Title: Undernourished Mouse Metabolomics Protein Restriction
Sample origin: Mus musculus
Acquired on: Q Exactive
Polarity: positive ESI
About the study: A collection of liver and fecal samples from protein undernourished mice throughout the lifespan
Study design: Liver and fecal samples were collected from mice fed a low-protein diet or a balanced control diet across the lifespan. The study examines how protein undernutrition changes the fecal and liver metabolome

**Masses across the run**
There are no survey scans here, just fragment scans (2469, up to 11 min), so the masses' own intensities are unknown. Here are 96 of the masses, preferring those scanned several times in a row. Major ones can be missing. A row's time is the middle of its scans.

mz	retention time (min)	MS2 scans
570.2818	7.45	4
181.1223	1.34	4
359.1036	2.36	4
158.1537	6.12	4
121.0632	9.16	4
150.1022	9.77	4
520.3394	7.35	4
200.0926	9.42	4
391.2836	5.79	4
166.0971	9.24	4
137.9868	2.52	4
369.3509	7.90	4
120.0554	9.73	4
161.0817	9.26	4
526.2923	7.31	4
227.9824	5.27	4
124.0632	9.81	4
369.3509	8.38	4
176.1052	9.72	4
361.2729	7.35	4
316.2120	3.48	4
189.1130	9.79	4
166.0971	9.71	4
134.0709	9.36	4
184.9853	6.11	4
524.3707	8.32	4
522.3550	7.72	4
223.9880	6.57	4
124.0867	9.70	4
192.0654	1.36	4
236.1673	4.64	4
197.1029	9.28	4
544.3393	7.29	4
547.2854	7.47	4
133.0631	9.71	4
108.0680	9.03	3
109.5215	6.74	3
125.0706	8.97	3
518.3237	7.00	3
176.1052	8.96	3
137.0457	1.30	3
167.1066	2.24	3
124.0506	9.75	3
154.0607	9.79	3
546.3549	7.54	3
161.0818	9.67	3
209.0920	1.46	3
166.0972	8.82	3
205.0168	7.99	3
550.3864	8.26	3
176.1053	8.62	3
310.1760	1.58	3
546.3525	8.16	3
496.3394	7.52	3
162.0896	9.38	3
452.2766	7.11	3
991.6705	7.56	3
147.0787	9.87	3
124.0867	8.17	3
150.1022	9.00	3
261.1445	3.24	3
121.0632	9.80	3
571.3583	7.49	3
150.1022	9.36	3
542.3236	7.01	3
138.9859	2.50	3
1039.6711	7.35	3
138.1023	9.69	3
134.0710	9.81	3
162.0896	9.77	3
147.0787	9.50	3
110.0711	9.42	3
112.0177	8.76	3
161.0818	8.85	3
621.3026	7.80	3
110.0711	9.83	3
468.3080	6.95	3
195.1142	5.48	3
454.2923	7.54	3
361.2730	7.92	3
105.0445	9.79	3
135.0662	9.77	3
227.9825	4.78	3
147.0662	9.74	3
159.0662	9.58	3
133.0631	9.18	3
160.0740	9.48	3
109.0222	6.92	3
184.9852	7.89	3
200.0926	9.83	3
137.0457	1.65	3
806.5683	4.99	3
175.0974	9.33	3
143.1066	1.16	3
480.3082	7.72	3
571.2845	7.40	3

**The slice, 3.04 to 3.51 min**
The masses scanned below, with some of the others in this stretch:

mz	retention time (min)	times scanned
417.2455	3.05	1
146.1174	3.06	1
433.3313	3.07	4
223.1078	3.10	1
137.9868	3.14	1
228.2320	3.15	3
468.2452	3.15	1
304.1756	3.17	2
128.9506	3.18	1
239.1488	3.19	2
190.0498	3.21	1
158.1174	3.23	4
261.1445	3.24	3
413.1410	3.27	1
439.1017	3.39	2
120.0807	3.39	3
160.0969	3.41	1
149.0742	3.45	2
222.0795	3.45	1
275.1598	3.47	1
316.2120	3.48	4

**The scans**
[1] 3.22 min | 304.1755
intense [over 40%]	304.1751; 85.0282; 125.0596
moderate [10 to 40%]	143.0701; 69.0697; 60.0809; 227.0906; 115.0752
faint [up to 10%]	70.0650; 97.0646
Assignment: CAR 7:1;O2, C14H25NO6, [M+H]+; acylcarnitine by its class-specific fragments.
Peak formulas, by exact mass:
  m/z 60.0809 C3H10N+
  m/z 69.0697 C5H9+
  m/z 70.0650 C4H8N+
  m/z 85.0282 C4H5O2+
  m/z 97.0646 C6H9O+
  m/z 115.0752 C6H11O2+ loss of C8H15NO4
  m/z 125.0596 C7H9O2+ loss of C7H17NO4
  m/z 143.0701 C7H11O3+ loss of C7H15NO3
  m/z 227.0906 C11H15O5+
  m/z 304.1751 precursor

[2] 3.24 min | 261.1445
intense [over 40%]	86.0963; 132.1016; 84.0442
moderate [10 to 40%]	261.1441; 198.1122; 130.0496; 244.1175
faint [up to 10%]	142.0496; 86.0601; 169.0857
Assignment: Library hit: gamma-Glutamylleucine; C11H20N2O5; [M+H]+; CC(C)CC(NC(=O)CCC(N)C(=O)O)C(=O)O. A positional isomer or stereoisomer could give the same spectrum. Belongs to Organic acids and derivatives / Carboxylic acids and derivatives.
Peak formulas, by exact mass:
  m/z 84.0442 C4H6NO+ loss of C7H15NO4
  m/z 86.0601 C4H8NO+ loss of C7H13NO4
  m/z 86.0963 C5H12N+ loss of C6H9NO5
  m/z 130.0496 C5H8NO3+ loss of C6H13NO2
  m/z 132.1016 C6H14NO2+ loss of C5H7NO3
  m/z 142.0496 C6H8NO3+ loss of C5H13NO2
  m/z 169.0857 C9H13O3+ loss of C2H8N2O2
  m/z 198.1122 C10H16NO3+ loss of CH5NO2
  m/z 244.1175 C11H18NO5+ loss of NH3
  m/z 261.1441 precursor

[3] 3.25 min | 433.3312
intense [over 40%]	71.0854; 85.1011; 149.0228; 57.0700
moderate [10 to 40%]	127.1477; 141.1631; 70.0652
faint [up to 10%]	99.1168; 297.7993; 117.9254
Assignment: Formula only (level 4): C27H44O4, [M+H]+.
Peak formulas, by exact mass:
  m/z 57.0700 C4H9+
  m/z 71.0854 C5H11+
  m/z 85.1011 C6H13+
  m/z 99.1168 C7H15+
  m/z 127.1477 C9H19+
  m/z 141.1631 C10H21+
  m/z 149.0228 C8H5O3+

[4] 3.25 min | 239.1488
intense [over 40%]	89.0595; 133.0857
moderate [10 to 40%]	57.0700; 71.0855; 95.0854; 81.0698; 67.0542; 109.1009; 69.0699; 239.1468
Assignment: Ion formula C10H23O6+; adduct and structure open.
Peak formulas, by exact mass:
  m/z 57.0700 C4H9+ loss of C6H14O6
  m/z 67.0542 C5H7+
  m/z 69.0699 C5H9+
  m/z 71.0855 C5H11+ loss of C5H12O6
  m/z 81.0698 C6H9+
  m/z 89.0595 C4H9O2+ loss of C6H14O4
  m/z 95.0854 C7H11+
  m/z 109.1009 C8H13+
  m/z 133.0857 C6H13O3+ loss of C4H10O3
  m/z 239.1468 precursor

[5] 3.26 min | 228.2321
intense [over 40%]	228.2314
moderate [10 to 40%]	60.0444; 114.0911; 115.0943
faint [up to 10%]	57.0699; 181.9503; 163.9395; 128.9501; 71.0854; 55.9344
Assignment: Likely formula C14H29NO ([M+H]+, ion C14H30NO+).
Peak formulas, by exact mass:
  m/z 57.0699 C4H9+ loss of C10H21NO
  m/z 60.0444 C2H6NO+ loss of C12H24
  m/z 71.0854 C5H11+ loss of C9H19NO
  m/z 114.0911 C6H12NO+ loss of C8H18
  m/z 228.2314 precursor
Chance of each structure for C14H29NO [M+H]+:
  N-dodecylacetamide, CCCCCCCCCCCCNC(C)=O 0.41
  something else 0.59

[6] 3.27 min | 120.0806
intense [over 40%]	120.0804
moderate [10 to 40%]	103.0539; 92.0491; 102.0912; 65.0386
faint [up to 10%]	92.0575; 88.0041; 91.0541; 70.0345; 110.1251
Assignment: Ion formula C8H10N+; adduct and structure open.
Peak formulas, by exact mass:
  m/z 65.0386 C5H5+ loss of C3H5N
  m/z 91.0541 C7H7+ loss of CH3N
  m/z 92.0491 C6H6N+ loss of C2H4
  m/z 103.0539 C8H7+ loss of NH3
  m/z 120.0804 precursor

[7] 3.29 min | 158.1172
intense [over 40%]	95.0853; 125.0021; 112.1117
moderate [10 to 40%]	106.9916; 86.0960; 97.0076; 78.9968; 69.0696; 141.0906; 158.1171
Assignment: Ion formula C8H16NO2+; adduct and structure open.
Peak formulas, by exact mass:
  m/z 69.0696 C5H9+ loss of C3H7NO2
  m/z 86.0960 C5H12N+ loss of C3H4O2
  m/z 95.0853 C7H11+ loss of CH5NO2
  m/z 112.1117 C7H14N+ loss of CH2O2
  m/z 141.0906 C8H13O2+ loss of NH3
  m/z 158.1171 precursor
Chance of each structure for C8H15NO2 [M+H]+:
  2-aminooct-4-enoic acid, CCCC=CCC(N)C(=O)O 0.12
  2-amino-6-methylhept-5-enoic acid, CC(C)=CCCC(N)C(=O)O 0.03
  something else 0.85

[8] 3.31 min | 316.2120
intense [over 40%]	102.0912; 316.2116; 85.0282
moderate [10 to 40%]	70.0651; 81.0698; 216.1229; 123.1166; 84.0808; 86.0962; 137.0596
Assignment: [M+H]+ of CAR 9:1;O, C16H29NO5 (rule-based lipid annotation).
Peak formulas, by exact mass:
  m/z 70.0651 C4H8N+
  m/z 81.0698 C6H9+
  m/z 84.0808 C5H10N+
  m/z 85.0282 C4H5O2+
  m/z 86.0962 C5H12N+
  m/z 102.0912 C5H12NO+
  m/z 123.1166 C9H15+ loss of C7H15NO5
  m/z 137.0596 C8H9O2+
  m/z 216.1229 C10H18NO4+ loss of C6H12O
  m/z 316.2116 precursor

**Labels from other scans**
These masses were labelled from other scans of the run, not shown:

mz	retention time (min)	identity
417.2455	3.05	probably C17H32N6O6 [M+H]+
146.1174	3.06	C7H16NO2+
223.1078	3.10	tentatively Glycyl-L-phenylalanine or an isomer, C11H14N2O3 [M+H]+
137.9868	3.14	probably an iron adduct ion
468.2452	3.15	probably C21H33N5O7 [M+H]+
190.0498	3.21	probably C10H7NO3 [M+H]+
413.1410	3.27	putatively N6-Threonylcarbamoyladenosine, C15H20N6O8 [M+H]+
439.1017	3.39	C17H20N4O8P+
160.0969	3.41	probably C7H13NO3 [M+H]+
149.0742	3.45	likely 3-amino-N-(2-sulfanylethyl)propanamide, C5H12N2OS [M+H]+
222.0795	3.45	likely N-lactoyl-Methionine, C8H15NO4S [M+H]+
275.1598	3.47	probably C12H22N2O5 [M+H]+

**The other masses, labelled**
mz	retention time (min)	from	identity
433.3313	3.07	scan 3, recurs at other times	probably C27H44O4 [M+H]+ (perhaps background, or a peak's tail)
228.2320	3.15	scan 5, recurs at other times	probably C14H29NO [M+H]+ (perhaps background, or a peak's tail)
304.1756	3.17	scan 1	CAR 7:1;O2, C14H25NO6 [M+H]+
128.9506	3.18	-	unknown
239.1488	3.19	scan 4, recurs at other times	C10H23O6+ (perhaps background, or a peak's tail)
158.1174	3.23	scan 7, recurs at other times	C8H16NO2+ (perhaps background, or a peak's tail)
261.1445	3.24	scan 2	putatively gamma-Glutamylleucine or an isomer, C11H20N2O5 [M+H]+
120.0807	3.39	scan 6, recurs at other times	C8H10N+ (perhaps background, or a peak's tail)
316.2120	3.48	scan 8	CAR 9:1;O, C16H29NO5 [M+H]+